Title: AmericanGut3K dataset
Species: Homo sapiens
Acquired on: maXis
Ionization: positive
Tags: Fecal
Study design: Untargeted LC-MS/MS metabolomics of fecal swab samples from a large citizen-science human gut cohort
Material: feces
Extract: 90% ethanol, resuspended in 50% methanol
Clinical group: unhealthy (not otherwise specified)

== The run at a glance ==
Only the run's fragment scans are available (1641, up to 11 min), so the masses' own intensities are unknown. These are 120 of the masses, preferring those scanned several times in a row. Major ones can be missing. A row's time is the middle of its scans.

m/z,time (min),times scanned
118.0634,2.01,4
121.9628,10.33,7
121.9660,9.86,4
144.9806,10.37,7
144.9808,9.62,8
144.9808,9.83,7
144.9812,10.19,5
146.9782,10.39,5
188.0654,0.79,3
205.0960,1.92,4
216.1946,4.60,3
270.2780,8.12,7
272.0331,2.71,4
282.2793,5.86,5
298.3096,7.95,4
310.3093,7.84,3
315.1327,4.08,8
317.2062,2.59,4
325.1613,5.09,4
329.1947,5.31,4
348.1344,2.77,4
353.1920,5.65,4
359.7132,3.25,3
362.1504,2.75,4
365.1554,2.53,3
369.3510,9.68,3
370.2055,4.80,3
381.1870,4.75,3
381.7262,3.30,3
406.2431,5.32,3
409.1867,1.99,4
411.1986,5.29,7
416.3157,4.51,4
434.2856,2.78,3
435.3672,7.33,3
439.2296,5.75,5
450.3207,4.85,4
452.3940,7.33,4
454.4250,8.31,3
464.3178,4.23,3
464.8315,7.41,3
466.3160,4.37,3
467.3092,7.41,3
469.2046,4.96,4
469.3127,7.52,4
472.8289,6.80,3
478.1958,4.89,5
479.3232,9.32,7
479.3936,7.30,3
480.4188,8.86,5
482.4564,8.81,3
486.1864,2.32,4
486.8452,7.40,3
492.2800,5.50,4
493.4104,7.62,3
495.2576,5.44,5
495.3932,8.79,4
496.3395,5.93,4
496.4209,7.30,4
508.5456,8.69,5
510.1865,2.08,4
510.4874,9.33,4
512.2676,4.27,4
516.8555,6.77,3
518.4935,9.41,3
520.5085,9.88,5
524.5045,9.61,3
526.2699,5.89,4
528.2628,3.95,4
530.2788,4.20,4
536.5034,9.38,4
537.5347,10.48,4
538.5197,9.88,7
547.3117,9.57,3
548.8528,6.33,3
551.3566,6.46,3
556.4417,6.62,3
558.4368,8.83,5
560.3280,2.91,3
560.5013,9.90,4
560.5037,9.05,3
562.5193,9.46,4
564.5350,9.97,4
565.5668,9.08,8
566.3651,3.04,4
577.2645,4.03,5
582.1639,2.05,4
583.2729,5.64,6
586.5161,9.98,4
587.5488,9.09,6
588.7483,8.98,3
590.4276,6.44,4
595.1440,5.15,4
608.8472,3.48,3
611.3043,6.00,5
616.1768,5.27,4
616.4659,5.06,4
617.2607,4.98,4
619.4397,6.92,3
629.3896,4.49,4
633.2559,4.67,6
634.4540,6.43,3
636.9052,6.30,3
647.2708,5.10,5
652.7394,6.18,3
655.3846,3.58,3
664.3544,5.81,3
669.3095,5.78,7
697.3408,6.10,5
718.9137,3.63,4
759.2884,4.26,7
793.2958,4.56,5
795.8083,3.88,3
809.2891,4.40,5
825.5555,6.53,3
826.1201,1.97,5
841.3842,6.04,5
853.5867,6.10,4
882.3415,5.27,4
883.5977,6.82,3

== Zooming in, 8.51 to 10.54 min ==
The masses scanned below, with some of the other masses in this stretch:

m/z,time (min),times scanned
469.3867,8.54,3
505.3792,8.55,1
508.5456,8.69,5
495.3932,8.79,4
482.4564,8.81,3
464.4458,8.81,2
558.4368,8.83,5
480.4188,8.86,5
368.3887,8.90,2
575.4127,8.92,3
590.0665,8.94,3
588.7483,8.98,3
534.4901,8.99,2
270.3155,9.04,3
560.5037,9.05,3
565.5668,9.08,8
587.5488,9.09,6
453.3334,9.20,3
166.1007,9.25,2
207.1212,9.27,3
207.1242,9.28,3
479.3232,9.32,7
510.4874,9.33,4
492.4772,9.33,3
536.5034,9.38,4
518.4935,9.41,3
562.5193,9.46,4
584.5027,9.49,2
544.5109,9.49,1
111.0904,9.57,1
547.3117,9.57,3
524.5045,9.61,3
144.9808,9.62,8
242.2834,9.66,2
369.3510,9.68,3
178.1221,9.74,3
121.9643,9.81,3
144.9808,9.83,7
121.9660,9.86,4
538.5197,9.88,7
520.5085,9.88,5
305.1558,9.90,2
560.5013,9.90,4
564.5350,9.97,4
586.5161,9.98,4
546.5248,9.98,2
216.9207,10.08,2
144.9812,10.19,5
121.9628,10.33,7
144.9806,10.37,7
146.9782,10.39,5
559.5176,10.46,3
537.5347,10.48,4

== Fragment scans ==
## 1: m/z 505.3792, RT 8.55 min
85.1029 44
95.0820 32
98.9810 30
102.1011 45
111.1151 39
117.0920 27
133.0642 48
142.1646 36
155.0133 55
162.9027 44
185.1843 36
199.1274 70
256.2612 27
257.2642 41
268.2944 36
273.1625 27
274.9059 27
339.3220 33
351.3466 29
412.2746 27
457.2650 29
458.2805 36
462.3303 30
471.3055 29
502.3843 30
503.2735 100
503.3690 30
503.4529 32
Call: Small ions: 111.1151 C8H15+, 102.1011 C4H12N3+. No formula scored well. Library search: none.

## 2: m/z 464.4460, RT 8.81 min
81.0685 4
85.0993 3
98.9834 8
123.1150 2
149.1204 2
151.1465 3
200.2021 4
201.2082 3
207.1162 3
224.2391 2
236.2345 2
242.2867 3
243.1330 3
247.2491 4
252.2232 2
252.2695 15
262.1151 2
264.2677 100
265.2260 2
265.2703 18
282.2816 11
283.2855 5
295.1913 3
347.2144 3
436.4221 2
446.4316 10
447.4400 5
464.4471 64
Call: Ion formula C30H58NO2+; adduct and structure open. Estimated probability 0.98. Class: Sphingolipids.
Peaks:
m/z 81.0685 C6H9+
m/z 252.2695 C17H34N+
m/z 264.2677 C18H34N+
m/z 446.4316 C30H56NO+ (H2O lost)
m/z 464.4471 precursor

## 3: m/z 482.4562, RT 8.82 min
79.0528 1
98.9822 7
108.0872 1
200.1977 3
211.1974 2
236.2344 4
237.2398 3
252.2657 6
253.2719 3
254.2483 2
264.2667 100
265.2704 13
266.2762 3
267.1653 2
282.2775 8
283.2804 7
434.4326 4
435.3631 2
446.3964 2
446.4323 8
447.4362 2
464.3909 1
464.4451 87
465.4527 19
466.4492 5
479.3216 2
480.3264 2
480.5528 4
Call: Lipid: Cer 18:1;O2/12:0 (C30H59NO3, [M+H]+).
Peaks:
m/z 252.2657 C17H34N+
m/z 264.2667 C18H34N+
m/z 282.2775 C18H36NO+
m/z 446.4323 C30H56NO+ (2 H2O lost)
m/z 464.4451 C30H58NO2+ (H2O lost)

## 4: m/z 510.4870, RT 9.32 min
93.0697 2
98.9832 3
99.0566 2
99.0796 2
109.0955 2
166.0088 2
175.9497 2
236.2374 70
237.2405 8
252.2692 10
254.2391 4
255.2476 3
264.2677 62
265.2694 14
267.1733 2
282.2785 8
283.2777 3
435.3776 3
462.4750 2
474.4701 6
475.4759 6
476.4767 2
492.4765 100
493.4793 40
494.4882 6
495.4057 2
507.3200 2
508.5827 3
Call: Lipid: Cer 32:1;O2 (C32H63NO3, [M+H]+).
Peaks:
m/z 236.2374 C16H30N+
m/z 252.2692 C17H34N+
m/z 264.2677 C18H34N+
m/z 282.2785 C18H36NO+
m/z 492.4765 C32H62NO2+ (H2O lost)

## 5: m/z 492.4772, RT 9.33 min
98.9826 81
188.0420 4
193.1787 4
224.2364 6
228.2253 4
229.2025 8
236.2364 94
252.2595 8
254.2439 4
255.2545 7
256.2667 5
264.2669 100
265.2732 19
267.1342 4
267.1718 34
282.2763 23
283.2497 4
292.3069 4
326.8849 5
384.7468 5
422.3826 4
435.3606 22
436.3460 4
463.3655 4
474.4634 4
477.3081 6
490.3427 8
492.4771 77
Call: Appears at about the same time as scan 4, and the two masses fit one molecule, C32H63NO3, as [M+H]+ there and [M+H-H2O]+ here. The ion is then C32H62NO2+.
Peaks:
m/z 224.2364 C15H30N+
m/z 236.2364 C16H30N+
m/z 254.2439 C16H32NO+
m/z 264.2669 C18H34N+
m/z 282.2763 C18H36NO+
m/z 474.4634 C32H60NO+ (H2O lost)
m/z 492.4771 precursor

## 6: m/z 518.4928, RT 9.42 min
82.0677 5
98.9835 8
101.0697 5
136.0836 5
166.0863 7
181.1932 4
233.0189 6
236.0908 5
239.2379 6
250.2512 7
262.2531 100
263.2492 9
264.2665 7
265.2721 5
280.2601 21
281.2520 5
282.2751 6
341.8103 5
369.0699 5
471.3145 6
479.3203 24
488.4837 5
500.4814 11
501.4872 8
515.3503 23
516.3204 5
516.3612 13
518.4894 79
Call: Ion formula C34H64NO2+; adduct and structure open. Estimated probability 0.94.
Peaks:
m/z 166.0863 C9H12NO2+
m/z 181.1932 C13H25+
m/z 239.2379 C16H31O+
m/z 250.2512 C17H32N+
m/z 262.2531 C18H32N+
m/z 264.2665 C18H34N+
m/z 280.2601 C18H34NO+
m/z 282.2751 C18H36NO+
m/z 488.4837 C33H62NO+ (CH2O lost)
m/z 500.4814 C34H62NO+ (H2O lost)
m/z 518.4894 precursor

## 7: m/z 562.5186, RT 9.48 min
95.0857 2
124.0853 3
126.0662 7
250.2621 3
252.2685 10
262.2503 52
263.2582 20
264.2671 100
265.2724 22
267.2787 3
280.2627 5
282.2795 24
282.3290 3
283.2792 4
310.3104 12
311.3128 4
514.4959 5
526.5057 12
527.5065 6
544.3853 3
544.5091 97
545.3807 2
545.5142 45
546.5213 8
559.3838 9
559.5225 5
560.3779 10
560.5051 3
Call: Level 3: Cer 36:3;O2 | C36H67NO3 | [M+H]+.
Peaks:
m/z 252.2685 C17H34N+
m/z 262.2503 C18H32N+
m/z 264.2671 C18H34N+
m/z 280.2627 C18H34NO+
m/z 282.2795 C18H36NO+
m/z 310.3104 C20H40NO+
m/z 514.4959 C35H64NO+ (CH4O2 lost)
m/z 544.5091 C36H66NO2+ (H2O lost)

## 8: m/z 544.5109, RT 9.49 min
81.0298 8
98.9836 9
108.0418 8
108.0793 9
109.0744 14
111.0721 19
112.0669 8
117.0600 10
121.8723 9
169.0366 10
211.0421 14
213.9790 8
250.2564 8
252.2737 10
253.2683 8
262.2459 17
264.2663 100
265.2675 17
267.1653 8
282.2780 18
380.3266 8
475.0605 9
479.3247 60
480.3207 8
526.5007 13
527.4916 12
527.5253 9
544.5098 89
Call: Elutes with scan 7, and together they fit one molecule, C36H67NO3, as [M+H]+ there and [M+H-H2O]+ here. So this ion is probably C36H66NO2+.

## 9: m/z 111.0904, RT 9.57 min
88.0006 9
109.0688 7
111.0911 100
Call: Best ion formula, uncertain: C6H11N2+. This scan alone may not settle the call.

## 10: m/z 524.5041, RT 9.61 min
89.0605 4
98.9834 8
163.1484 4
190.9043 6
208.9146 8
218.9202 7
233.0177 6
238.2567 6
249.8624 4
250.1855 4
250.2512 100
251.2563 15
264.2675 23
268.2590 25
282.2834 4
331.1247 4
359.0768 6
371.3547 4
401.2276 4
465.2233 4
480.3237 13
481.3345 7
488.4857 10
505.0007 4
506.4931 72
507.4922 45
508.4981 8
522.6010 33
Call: Ion C33H66NO3+, likely [M+H]+ of C33H65NO3; structure open. Estimated probability 0.95. Class: Sphingolipids.
Peaks:
m/z 250.2512 C17H32N+
m/z 264.2675 C18H34N+
m/z 268.2590 C17H34NO+
m/z 506.4931 C33H64NO2+ (H2O lost)

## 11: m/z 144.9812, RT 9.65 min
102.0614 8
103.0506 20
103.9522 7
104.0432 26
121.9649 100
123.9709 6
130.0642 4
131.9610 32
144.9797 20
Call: Best ion formula, uncertain: C5H2N2NaS+. This scan alone may not settle the call. Much of the strong signal is not assigned to this ion.

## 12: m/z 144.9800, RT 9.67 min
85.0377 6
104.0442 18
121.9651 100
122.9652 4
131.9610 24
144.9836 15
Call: Ion formula C2H7ClO3P+; adduct and structure open. This scan alone may not settle the call. Much of the strong signal is not assigned to this ion.

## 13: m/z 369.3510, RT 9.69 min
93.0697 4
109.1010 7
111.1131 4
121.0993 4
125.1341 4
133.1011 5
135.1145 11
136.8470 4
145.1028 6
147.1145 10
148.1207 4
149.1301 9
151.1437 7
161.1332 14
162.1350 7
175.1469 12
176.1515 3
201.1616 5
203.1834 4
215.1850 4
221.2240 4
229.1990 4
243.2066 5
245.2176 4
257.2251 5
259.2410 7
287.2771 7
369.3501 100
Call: Best ion formula, uncertain: C27H45+.

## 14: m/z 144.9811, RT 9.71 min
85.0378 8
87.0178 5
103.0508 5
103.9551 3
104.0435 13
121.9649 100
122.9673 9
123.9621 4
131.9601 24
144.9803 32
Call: Best ion formula, uncertain: C5H2N2NaS+. This scan alone may not settle the call. Much of the strong signal is not assigned to this ion.

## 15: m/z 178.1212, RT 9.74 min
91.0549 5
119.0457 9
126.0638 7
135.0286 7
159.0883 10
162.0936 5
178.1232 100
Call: Ion formula C11H16NO+; adduct and structure open. This scan alone may not settle the call.

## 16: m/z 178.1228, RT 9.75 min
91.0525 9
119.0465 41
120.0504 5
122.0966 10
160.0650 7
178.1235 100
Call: Ion C11H16NO+, likely [M+H]+ of C11H15NO; structure open. Estimated probability 0.89.
Peaks:
m/z 91.0525 C7H7+ (C4H9NO lost)
m/z 119.0465 C8H7O+ (C3H9N lost)
m/z 122.0966 C8H12N+ (C3H4O lost)

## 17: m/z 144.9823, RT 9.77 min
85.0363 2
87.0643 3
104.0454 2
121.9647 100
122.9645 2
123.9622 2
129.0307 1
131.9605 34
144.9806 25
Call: Ion formula C2H7ClO3P+; adduct and structure open. This scan alone may not settle the call. Much of the strong signal is not assigned to this ion.

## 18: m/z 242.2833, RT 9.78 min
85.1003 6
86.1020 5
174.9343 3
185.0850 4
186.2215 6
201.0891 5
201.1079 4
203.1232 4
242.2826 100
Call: Ion formula C16H36N+; adduct and structure open.

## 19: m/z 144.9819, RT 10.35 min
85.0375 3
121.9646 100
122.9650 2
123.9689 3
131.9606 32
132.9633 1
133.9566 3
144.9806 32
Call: Best ion formula, uncertain: C2H7ClO3P+. This scan alone may not settle the call. Much of the strong signal is not assigned to this ion.

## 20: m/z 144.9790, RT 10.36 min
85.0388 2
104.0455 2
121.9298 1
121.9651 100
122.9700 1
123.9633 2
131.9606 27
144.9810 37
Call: Reads as inorganic or metal-containing ion. This scan alone may not settle the call. Estimated probability 0.77.

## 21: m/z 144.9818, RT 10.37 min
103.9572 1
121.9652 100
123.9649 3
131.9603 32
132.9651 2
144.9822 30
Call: Ion formula C2H7ClO3P+; adduct and structure open. This scan alone may not settle the call. Much of the strong signal is not assigned to this ion.

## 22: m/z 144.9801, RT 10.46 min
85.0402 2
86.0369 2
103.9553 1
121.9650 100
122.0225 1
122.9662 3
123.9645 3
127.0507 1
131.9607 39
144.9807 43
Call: Reads as inorganic or metal-containing ion. Estimated probability 0.80.

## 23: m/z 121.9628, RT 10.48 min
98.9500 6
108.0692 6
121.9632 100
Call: Reads as inorganic or metal-containing ion. This scan alone may not settle the call. Estimated probability 0.73.

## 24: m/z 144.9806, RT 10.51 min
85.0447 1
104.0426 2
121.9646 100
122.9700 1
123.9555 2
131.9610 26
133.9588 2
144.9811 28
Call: Best ion formula, uncertain: C2H7ClO3P+. This scan alone may not settle the call. Much of the strong signal is not assigned to this ion.

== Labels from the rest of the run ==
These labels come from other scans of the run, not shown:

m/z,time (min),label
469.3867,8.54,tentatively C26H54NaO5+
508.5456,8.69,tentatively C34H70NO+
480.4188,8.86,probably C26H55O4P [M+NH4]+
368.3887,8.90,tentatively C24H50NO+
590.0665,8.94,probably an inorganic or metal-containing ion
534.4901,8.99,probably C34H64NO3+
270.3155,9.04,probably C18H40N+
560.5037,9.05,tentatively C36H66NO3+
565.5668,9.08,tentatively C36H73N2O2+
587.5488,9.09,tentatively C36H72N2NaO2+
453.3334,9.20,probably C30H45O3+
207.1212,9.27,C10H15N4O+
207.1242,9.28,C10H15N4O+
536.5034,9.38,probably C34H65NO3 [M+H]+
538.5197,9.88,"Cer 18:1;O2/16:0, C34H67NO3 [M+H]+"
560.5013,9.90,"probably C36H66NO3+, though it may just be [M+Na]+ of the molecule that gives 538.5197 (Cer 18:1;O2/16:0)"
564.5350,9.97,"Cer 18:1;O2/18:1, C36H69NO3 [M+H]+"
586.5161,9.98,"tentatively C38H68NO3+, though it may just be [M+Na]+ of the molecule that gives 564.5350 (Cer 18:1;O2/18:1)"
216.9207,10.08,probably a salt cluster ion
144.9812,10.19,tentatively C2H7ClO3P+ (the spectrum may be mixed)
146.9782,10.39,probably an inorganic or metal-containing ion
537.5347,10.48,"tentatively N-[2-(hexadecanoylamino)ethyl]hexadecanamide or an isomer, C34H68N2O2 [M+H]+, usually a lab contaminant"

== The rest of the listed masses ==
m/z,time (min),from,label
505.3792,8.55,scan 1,not assigned
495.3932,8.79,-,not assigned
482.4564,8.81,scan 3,"Cer 18:1;O2/12:0, C30H59NO3 [M+H]+"
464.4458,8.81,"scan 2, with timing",probably [M+H-H2O]+ of the molecule that gives 482.4564 (Cer 18:1;O2/12:0)
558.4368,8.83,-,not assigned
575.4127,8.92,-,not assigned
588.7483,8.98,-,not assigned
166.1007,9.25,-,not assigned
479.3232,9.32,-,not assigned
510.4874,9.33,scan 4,"Cer 32:1;O2, C32H63NO3 [M+H]+"
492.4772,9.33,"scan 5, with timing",probably [M+H-H2O]+ of the molecule that gives 510.4874 (Cer 32:1;O2)
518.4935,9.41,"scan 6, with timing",probably [M+H-H2O]+ of the molecule that gives 536.5034 (C34H65NO3)
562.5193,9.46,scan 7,"Cer 36:3;O2, C36H67NO3 [M+H]+"
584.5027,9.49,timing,probably [M+Na]+ of the molecule that gives 562.5193 (Cer 36:3;O2)
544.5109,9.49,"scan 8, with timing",probably [M+H-H2O]+ of the molecule that gives 562.5193 (Cer 36:3;O2)
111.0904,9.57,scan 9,tentatively C6H11N2+
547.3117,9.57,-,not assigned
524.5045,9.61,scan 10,probably C33H65NO3 [M+H]+
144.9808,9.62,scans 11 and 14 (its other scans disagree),tentatively C5H2N2NaS+ (the spectrum may be mixed)
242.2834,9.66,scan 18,probably C16H36N+
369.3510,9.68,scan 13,tentatively C27H45+
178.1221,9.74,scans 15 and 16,probably C11H15NO [M+H]+
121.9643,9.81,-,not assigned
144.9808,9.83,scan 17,probably C2H7ClO3P+ (the spectrum may be mixed)
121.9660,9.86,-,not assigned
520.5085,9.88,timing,probably [M+H-H2O]+ of the molecule that gives 538.5197 (Cer 18:1;O2/16:0)
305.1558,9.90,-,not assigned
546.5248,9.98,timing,probably [M+H-H2O]+ of the molecule that gives 564.5350 (Cer 18:1;O2/18:1)
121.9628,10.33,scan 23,probably an inorganic or metal-containing ion
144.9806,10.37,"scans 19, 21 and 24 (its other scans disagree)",tentatively C2H7ClO3P+ (the spectrum may be mixed)
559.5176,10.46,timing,"probably [M+Na]+ of the molecule that gives 537.5347 (tentatively N-[2-(hexadecanoylamino)ethyl]hexadecanamide or an isomer), usually a lab contaminant"

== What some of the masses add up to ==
- At 8.81 min, 2 masses probably come from one molecule, Cer 18:1;O2/12:0 (C30H59NO3): 482.4564 [M+H]+ and 464.4458 [M+H-H2O]+.
- At 9.33 min, 2 masses probably come from one molecule, Cer 32:1;O2 (C32H63NO3): 510.4874 [M+H]+ and 492.4772 [M+H-H2O]+.
- At 9.38 min, 2 masses probably come from one molecule, C34H65NO3: 536.5034 [M+H]+ and 518.4935 [M+H-H2O]+.
- At 9.46 min, 3 masses probably come from one molecule, Cer 36:3;O2 (C36H67NO3): 562.5193 [M+H]+, 584.5027 [M+Na]+ and 544.5109 [M+H-H2O]+.
- At 9.88 min, 2 masses probably come from one molecule, Cer 18:1;O2/16:0 (C34H67NO3): 538.5197 [M+H]+ and 520.5085 [M+H-H2O]+.
- At 9.97 min, 2 masses probably come from one molecule, Cer 18:1;O2/18:1 (C36H69NO3): 564.5350 [M+H]+ and 546.5248 [M+H-H2O]+.
- At 10.48 min, 2 masses probably come from one molecule, tentatively N-[2-(hexadecanoylamino)ethyl]hexadecanamide or an isomer (C34H68N2O2), usually a lab contaminant: 537.5347 [M+H]+ and 559.5176 [M+Na]+.